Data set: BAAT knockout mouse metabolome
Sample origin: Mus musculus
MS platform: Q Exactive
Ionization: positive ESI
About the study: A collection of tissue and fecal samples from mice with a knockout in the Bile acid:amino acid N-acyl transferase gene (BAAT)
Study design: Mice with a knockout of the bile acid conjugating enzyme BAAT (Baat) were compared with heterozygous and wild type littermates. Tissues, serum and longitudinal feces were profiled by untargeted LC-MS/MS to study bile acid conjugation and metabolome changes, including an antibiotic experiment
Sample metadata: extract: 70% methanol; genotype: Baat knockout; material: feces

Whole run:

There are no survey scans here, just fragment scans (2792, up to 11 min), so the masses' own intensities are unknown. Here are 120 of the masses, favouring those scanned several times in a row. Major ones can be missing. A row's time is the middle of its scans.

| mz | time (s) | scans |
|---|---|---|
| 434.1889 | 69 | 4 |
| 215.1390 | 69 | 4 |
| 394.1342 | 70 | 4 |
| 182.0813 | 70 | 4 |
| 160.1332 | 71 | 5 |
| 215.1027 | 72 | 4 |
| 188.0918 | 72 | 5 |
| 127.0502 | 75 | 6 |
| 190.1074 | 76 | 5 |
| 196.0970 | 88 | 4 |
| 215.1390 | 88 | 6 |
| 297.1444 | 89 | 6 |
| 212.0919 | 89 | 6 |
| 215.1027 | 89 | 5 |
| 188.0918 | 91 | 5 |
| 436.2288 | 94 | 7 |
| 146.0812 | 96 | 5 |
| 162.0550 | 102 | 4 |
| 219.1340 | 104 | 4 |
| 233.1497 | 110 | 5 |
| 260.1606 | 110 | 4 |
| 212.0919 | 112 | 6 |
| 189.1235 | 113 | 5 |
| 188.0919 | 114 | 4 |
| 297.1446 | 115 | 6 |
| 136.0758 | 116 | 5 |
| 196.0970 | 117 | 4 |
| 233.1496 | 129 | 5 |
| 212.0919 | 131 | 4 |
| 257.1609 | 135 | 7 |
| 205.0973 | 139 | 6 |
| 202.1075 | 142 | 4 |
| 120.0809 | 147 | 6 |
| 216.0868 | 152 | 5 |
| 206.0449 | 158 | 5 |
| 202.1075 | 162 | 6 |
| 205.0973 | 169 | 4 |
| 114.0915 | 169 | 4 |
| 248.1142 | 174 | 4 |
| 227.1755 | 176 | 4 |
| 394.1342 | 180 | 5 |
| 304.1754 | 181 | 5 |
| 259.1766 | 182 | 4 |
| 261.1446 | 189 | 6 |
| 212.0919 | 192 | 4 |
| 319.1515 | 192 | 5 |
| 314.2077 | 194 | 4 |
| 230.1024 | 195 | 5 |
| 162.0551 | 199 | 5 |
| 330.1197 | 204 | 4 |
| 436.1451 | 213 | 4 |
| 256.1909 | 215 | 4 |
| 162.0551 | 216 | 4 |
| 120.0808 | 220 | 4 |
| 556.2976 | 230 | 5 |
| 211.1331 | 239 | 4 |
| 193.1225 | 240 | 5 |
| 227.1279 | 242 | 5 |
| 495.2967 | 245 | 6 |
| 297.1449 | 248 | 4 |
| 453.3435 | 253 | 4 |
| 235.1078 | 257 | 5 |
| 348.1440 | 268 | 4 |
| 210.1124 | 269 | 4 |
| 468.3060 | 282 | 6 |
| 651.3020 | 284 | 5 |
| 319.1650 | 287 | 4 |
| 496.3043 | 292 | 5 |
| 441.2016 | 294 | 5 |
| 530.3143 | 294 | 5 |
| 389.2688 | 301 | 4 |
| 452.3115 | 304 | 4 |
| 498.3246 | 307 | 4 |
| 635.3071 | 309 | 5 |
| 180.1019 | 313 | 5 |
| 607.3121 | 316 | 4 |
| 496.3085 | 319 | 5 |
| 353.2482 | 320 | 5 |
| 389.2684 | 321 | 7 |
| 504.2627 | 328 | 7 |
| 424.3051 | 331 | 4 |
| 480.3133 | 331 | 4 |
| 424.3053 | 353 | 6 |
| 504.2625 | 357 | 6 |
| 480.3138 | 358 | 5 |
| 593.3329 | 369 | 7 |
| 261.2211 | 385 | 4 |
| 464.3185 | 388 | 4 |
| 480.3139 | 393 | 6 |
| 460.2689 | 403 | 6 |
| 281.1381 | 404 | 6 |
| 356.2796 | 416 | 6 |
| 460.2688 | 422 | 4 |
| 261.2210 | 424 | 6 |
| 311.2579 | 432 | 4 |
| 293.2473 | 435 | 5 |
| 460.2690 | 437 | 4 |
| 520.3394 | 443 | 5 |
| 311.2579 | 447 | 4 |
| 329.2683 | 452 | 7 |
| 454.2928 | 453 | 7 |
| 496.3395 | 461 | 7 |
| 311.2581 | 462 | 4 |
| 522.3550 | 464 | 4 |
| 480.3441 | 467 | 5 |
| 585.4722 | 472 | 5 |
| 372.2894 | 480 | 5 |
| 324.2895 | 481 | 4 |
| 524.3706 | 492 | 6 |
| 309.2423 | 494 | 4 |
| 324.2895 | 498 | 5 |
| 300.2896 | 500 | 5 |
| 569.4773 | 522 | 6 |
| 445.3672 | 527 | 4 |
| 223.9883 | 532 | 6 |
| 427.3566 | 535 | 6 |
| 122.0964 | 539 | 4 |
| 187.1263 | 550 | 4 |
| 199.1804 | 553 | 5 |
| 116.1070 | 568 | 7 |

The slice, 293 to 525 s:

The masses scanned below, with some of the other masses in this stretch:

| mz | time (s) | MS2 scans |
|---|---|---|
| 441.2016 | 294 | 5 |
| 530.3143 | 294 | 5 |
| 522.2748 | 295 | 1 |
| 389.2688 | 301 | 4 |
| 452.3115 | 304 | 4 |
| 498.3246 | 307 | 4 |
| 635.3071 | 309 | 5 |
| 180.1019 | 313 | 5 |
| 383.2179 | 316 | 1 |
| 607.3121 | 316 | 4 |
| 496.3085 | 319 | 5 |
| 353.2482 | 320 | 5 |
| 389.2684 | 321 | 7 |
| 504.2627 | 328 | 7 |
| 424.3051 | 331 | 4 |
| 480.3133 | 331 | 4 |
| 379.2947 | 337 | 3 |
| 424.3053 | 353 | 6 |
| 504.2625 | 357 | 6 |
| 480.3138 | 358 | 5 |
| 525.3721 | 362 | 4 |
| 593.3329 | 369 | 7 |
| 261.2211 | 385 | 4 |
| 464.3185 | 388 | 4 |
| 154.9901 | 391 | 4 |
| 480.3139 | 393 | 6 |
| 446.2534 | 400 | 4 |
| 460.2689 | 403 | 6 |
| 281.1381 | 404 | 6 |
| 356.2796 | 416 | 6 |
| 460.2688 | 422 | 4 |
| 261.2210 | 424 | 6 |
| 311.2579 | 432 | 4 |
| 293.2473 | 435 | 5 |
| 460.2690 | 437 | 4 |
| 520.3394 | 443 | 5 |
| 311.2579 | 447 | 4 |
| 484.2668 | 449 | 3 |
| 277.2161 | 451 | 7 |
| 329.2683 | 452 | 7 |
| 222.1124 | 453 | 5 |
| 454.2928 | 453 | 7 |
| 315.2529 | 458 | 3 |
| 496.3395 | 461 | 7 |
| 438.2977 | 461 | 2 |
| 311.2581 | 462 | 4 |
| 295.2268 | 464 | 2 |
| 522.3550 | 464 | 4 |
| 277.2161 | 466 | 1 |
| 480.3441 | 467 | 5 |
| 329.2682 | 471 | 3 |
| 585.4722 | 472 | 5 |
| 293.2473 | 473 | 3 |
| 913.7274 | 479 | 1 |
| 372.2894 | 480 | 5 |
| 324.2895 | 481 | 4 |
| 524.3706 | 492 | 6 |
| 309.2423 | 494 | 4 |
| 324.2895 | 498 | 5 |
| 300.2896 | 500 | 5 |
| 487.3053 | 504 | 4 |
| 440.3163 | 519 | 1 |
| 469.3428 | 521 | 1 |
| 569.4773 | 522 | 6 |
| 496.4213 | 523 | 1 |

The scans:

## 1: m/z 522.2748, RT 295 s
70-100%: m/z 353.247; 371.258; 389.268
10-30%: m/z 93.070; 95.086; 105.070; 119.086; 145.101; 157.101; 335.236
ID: Ion C24H44NO9S+, likely [M+NH4]+ of C24H40O9S; structure open.

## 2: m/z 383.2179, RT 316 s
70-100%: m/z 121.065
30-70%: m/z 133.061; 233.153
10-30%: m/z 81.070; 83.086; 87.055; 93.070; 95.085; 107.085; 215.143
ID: Formula C19H30N2O6 ([M+H]+), rings plus double bonds: 6. No structure assigned.
Peak formulas, by exact mass:
81.070: C6H9+
83.086: C6H11+
87.055: C3H7N2O+
93.070: C7H9+
95.085: C7H11+
107.085: C8H11+
121.065: C8H9O+
133.061: C4H9N2O3+
215.143: C15H19O+ loss of C4H12N2O5
233.153: C15H21O2+ loss of C4H10N2O4

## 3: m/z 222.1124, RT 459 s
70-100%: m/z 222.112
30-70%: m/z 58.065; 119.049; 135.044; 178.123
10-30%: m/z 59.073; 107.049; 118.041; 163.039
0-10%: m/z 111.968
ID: Composition C12H16NO3+; not identified further.
Peak formulas, by exact mass:
58.065: C3H8N+ loss of C9H8O3
107.049: C7H7O+ loss of C5H9NO2
118.041: C8H6O+•
119.049: C8H7O+ loss of C4H9NO2
135.044: C8H7O2+ loss of C4H9NO
163.039: C9H7O3+ loss of C3H9N
178.123: C11H16NO+ loss of CO2
222.112: C12H16NO3+ (precursor)

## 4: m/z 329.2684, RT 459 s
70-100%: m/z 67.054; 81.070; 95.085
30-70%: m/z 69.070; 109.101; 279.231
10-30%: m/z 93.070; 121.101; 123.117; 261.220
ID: Ion C19H37O4+, likely [M+H]+ of C19H36O4; structure open.
Peak formulas, by exact mass:
67.054: C5H7+
69.070: C5H9+
81.070: C6H9+
93.070: C7H9+
95.085: C7H11+
109.101: C8H13+
121.101: C9H13+
123.117: C9H15+
261.220: C18H29O+
279.231: C18H31O2+

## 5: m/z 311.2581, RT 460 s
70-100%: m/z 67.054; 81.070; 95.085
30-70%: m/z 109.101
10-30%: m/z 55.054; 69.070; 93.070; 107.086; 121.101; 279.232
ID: Composition C19H35O3+; not identified further. Likely class: Fatty Acyls.
Peak formulas, by exact mass:
55.054: C4H7+
67.054: C5H7+
69.070: C5H9+
81.070: C6H9+
93.070: C7H9+
95.085: C7H11+
107.086: C8H11+
109.101: C8H13+
121.101: C9H13+ loss of C10H22O3
279.232: C18H31O2+ loss of CH4O

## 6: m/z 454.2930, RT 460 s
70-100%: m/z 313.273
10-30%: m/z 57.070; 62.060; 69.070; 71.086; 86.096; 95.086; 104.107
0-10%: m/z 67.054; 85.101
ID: Level 3: LPE 16:0 | C21H44NO7P | [M+H]+.
Peak formulas, by exact mass:
57.070: C4H9+
62.060: C2H8NO+
67.054: C5H7+
69.070: C5H9+
71.086: C5H11+
85.101: C6H13+
95.086: C7H11+
313.273: C19H37O3+ loss of C2H8NO4P

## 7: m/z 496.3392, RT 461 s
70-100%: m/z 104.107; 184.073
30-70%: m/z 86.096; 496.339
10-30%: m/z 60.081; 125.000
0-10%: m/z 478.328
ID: Level 3: LPC 16:0 | C24H50NO7P | [M+H]+.
Peak formulas, by exact mass:
60.081: C3H10N+
86.096: C5H12N+
104.107: C5H14NO+
125.000: C2H6O4P+
184.073: C5H15NO4P+
478.328: C24H49NO6P+ loss of H2O
496.339: C24H51NO7P+ (precursor)

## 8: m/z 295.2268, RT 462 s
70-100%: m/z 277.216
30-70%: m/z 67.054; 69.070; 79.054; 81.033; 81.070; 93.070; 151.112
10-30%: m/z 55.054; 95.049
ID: Composition C18H31O3+; not identified further.
Peak formulas, by exact mass:
55.054: C4H7+
67.054: C5H7+
69.070: C5H9+
79.054: C6H7+
81.033: C5H5O+
81.070: C6H9+
93.070: C7H9+
95.049: C6H7O+
151.112: C10H15O+ loss of C8H16O2
277.216: C18H29O2+ loss of H2O

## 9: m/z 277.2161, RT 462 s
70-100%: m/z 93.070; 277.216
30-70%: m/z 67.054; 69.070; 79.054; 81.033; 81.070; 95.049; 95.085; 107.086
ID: Composition C18H29O2+; not identified further.
Peak formulas, by exact mass:
67.054: C5H7+
69.070: C5H9+
79.054: C6H7+ loss of C12H22O2
81.033: C5H5O+ loss of C13H24O
81.070: C6H9+ loss of C12H20O2
93.070: C7H9+ loss of C11H20O2
95.049: C6H7O+ loss of C12H22O
95.085: C7H11+ loss of C11H18O2
107.086: C8H11+ loss of C10H18O2
277.216: C18H29O2+ (precursor)

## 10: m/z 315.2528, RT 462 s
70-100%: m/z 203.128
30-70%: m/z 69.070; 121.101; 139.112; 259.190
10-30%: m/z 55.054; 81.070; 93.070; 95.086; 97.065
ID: Neutral formula C18H34O4 ([M+H]+); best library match Dibutyl sebacate, SMILES CCCCOC(=O)CCCCCCCCC(=O)OCCCC.
Peak formulas, by exact mass:
55.054: C4H7+
69.070: C5H9+
81.070: C6H9+
93.070: C7H9+
95.086: C7H11+
97.065: C6H9O+
121.101: C9H13+
139.112: C9H15O+ loss of C9H20O3
203.128: C10H19O4+ loss of C8H16
259.190: C14H27O4+ from *OC(=O)CCCCCCCCC(=O)OCCCC

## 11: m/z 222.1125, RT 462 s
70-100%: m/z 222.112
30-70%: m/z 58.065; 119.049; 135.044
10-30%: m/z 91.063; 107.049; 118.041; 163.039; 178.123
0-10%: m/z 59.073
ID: Composition C12H16NO3+; not identified further.
Peak formulas, by exact mass:
58.065: C3H8N+ loss of C9H8O3
107.049: C7H7O+ loss of C5H9NO2
118.041: C8H6O+•
119.049: C8H7O+ loss of C4H9NO2
135.044: C8H7O2+ loss of C4H9NO
163.039: C9H7O3+ loss of C3H9N
178.123: C11H16NO+ loss of CO2
222.112: C12H16NO3+ (precursor)

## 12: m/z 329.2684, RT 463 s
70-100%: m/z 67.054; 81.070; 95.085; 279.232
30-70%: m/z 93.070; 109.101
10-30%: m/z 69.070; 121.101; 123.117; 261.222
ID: Ion C19H37O4+, likely [M+H]+ of C19H36O4; structure open.
Peak formulas, by exact mass:
67.054: C5H7+
69.070: C5H9+
81.070: C6H9+
93.070: C7H9+
95.085: C7H11+
109.101: C8H13+
121.101: C9H13+
123.117: C9H15+
261.222: C18H29O+
279.232: C18H31O2+

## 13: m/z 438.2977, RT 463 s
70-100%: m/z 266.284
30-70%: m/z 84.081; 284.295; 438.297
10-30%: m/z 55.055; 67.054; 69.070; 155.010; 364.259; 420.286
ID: Tentative: LPE O-16:1 (C21H44NO6P, [M+H]+).
Peak formulas, by exact mass:
84.081: C5H10N+
155.010: C3H8O5P+
266.284: C18H36N+ loss of C3H9O6P
284.295: C18H38NO+ loss of C3H7O5P
420.286: C21H43NO5P+ loss of H2O
438.297: C21H45NO6P+ (precursor)

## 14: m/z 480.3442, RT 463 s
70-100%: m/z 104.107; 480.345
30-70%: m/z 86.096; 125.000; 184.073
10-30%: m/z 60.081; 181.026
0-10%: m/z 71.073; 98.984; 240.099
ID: Composition C24H51NO6P+; not identified further. Likely class: Glycerophospholipids.
Peak formulas, by exact mass:
60.081: C3H10N+
86.096: C5H12N+
98.984: H4O4P+
104.107: C5H14NO+
125.000: C2H6O4P+
181.026: C5H10O5P+
184.073: C5H15NO4P+
240.099: C8H19NO5P+
480.345: C24H51NO6P+ (precursor)

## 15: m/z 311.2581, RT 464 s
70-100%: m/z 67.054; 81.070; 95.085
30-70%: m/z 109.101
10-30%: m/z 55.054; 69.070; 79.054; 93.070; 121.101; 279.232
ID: Composition C19H35O3+; not identified further.
Peak formulas, by exact mass:
55.054: C4H7+
67.054: C5H7+
69.070: C5H9+
79.054: C6H7+
81.070: C6H9+
93.070: C7H9+
95.085: C7H11+
109.101: C8H13+
121.101: C9H13+ loss of C10H22O3
279.232: C18H31O2+ loss of CH4O

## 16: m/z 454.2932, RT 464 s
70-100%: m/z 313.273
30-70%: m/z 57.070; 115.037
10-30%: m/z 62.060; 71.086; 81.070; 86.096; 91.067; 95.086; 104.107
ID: LPE 16:0, C21H44NO7P, [M+H]+; lysophosphatidylethanolamine by its class-specific fragments.
Peak formulas, by exact mass:
57.070: C4H9+
62.060: C2H8NO+
71.086: C5H11+
81.070: C6H9+
95.086: C7H11+
313.273: C19H37O3+ loss of C2H8NO4P

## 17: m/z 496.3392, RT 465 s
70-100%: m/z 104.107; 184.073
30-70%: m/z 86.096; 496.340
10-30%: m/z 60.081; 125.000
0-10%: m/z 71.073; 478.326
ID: LPC 16:0, C24H50NO7P, [M+H]+; lysophosphatidylcholine by its class-specific fragments.
Peak formulas, by exact mass:
60.081: C3H10N+
86.096: C5H12N+
104.107: C5H14NO+
125.000: C2H6O4P+
184.073: C5H15NO4P+
496.340: C24H51NO7P+ (precursor)

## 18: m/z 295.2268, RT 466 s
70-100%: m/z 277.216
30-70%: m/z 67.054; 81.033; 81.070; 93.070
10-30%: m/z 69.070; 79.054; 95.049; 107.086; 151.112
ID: Composition C18H31O3+; not identified further.
Peak formulas, by exact mass:
67.054: C5H7+
69.070: C5H9+
79.054: C6H7+
81.033: C5H5O+
81.070: C6H9+
93.070: C7H9+
95.049: C6H7O+
107.086: C8H11+ loss of C10H20O3
151.112: C10H15O+ loss of C8H16O2
277.216: C18H29O2+ loss of H2O

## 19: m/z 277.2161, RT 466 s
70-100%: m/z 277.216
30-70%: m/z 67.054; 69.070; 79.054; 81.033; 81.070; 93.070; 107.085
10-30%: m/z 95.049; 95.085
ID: Composition C18H29O2+; not identified further.
Peak formulas, by exact mass:
67.054: C5H7+
69.070: C5H9+
79.054: C6H7+ loss of C12H22O2
81.033: C5H5O+ loss of C13H24O
81.070: C6H9+ loss of C12H20O2
93.070: C7H9+ loss of C11H20O2
95.049: C6H7O+ loss of C12H22O
95.085: C7H11+ loss of C11H18O2
107.085: C8H11+ loss of C10H18O2
277.216: C18H29O2+ (precursor)

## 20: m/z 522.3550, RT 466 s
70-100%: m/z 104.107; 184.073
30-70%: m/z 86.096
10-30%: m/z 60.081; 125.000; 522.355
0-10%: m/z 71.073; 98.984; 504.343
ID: [M+H]+ of LPC 18:1, C26H52NO7P (rule-based lipid annotation). Double-bond position and branching are not determined.
Peak formulas, by exact mass:
60.081: C3H10N+
86.096: C5H12N+
98.984: H4O4P+
104.107: C5H14NO+
125.000: C2H6O4P+
184.073: C5H15NO4P+
522.355: C26H53NO7P+ (precursor)

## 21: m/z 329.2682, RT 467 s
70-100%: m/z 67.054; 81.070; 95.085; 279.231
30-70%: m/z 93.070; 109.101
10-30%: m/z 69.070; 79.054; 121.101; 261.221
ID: Ion C19H37O4+, likely [M+H]+ of C19H36O4; structure open.
Peak formulas, by exact mass:
67.054: C5H7+
69.070: C5H9+
79.054: C6H7+
81.070: C6H9+
93.070: C7H9+
95.085: C7H11+
109.101: C8H13+
121.101: C9H13+
261.221: C18H29O+
279.231: C18H31O2+

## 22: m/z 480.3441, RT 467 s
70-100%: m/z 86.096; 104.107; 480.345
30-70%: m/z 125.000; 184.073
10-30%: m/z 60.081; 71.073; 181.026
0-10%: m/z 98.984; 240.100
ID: Composition C24H51NO6P+; not identified further. Likely class: Glycerophospholipids.
Peak formulas, by exact mass:
60.081: C3H10N+
86.096: C5H12N+
98.984: H4O4P+
104.107: C5H14NO+
125.000: C2H6O4P+
181.026: C5H10O5P+
184.073: C5H15NO4P+
240.100: C8H19NO5P+
480.345: C24H51NO6P+ (precursor)

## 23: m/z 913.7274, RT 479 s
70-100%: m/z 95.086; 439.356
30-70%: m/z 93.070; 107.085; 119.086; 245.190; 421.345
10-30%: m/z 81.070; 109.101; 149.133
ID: Composition C60H97O6+; not identified further. Likely class: Prenol lipids.
Peak formulas, by exact mass:
81.070: C6H9+
93.070: C7H9+
95.086: C7H11+
107.085: C8H11+
109.101: C8H13+
119.086: C9H11+
149.133: C11H17+
245.190: C17H25O+
421.345: C30H45O+
439.356: C30H47O2+

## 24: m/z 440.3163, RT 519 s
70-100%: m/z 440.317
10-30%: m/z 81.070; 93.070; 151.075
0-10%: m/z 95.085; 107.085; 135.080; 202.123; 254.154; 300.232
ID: Composition C28H42NO3+; not identified further.
Peak formulas, by exact mass:
81.070: C6H9+
93.070: C7H9+
95.085: C7H11+
107.085: C8H11+
135.080: C9H11O+
151.075: C9H11O2+
202.123: C13H16NO+
254.154: C17H20NO+ loss of C11H22O2
300.232: C20H30NO+ loss of C8H12O2
440.317: C28H42NO3+ (precursor)

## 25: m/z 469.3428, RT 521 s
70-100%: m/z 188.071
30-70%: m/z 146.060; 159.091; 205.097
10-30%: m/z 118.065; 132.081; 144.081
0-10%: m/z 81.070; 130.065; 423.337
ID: Ion C29H45N2O3+, likely [M+H]+ of C29H44N2O3; structure open.
Peak formulas, by exact mass:
81.070: C6H9+
118.065: C8H8N+
130.065: C9H8N+
132.081: C9H10N+
144.081: C10H10N+
146.060: C9H8NO+
159.091: C10H11N2+
188.071: C11H10NO2+
205.097: C11H13N2O2+
423.337: C28H43N2O+ loss of CH2O2

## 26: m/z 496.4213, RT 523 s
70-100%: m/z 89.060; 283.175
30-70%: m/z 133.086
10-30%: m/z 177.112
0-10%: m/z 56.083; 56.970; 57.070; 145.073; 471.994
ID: Ion C26H58NO7+, likely [M+NH4]+ of C26H54O7; structure open. Likely class: Organooxygen compounds.
Peak formulas, by exact mass:
57.070: C4H9+
283.175: C12H27O7+

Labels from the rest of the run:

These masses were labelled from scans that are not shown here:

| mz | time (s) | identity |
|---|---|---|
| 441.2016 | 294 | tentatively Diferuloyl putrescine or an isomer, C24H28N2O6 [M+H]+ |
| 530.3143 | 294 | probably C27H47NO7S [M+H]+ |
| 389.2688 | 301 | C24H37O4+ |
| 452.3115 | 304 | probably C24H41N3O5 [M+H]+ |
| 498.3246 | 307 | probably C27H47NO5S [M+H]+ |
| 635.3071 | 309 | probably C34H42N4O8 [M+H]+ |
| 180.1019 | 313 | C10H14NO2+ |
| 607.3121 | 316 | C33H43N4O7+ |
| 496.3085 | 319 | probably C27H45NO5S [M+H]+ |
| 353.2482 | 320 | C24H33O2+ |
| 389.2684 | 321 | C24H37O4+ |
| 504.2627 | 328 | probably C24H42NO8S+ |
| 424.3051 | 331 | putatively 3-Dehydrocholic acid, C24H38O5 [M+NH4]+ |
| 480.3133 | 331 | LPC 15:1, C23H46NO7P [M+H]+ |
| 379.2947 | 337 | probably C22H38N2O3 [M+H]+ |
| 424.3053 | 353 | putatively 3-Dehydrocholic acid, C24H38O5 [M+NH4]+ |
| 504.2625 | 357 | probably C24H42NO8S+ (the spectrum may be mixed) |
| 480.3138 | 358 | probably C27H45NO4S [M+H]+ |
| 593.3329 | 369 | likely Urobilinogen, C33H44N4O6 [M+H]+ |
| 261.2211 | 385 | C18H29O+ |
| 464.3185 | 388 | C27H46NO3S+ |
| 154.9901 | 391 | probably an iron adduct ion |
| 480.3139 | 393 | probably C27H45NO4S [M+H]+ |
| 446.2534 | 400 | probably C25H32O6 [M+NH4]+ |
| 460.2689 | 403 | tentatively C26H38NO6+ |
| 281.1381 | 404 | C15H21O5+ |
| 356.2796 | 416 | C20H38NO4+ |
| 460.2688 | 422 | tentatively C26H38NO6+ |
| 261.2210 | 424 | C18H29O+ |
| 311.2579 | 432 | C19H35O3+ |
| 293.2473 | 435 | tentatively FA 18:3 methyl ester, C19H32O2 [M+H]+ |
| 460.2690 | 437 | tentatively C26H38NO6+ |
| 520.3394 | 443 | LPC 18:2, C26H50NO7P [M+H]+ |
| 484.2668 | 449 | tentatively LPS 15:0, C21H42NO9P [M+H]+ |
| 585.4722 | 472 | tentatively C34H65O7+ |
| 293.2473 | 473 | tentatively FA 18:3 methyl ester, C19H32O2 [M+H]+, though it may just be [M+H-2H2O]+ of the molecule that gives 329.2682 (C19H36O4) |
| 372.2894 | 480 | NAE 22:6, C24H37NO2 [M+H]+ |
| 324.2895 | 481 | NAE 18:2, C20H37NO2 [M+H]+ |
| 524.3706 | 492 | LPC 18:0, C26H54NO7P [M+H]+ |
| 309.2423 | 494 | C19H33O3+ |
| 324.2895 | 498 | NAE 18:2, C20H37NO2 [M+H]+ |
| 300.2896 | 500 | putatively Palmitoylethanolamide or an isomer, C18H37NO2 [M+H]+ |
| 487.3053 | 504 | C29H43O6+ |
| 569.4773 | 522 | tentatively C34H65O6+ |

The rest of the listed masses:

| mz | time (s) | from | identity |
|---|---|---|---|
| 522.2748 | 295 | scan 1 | probably C24H40O9S [M+NH4]+ |
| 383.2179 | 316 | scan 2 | probably C19H30N2O6 [M+H]+ |
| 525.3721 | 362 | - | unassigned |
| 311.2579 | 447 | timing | probably [M+H-H2O]+ of the molecule that gives 329.2683 (C19H36O4) |
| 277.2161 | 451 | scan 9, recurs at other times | C18H29O2+ (perhaps background, or a peak's tail) |
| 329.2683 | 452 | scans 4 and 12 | probably C19H36O4 [M+H]+ |
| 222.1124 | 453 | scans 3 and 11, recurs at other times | C12H16NO3+ (perhaps background, or a peak's tail) |
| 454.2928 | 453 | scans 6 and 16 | LPE 16:0, C21H44NO7P [M+H]+ |
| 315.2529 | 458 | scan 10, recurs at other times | putatively Dibutyl sebacate, C18H34O4 [M+H]+, usually a lab contaminant (perhaps background, or a peak's tail) |
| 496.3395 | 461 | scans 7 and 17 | LPC 16:0, C24H50NO7P [M+H]+ |
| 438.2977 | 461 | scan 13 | tentatively LPE O-16:1 or an isomer, C21H44NO6P [M+H]+ |
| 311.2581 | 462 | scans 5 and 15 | C19H35O3+ |
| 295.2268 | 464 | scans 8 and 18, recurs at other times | C18H31O3+ (perhaps background, or a peak's tail) |
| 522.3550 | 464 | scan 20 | LPC 18:1, C26H52NO7P [M+H]+ |
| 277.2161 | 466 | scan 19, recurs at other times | C18H29O2+ (perhaps background, or a peak's tail) |
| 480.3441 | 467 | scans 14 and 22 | C24H51NO6P+ |
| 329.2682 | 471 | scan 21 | probably C19H36O4 [M+H]+ |
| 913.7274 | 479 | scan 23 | C60H97O6+ |
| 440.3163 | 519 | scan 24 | C28H42NO3+ |
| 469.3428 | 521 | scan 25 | probably C29H44N2O3 [M+H]+ |
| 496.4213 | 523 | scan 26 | probably C26H54O7 [M+NH4]+ |

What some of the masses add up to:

- At 452 s, 2 masses probably come from one molecule, C19H36O4: 329.2683 [M+H]+ and 311.2579 [M+H-H2O]+.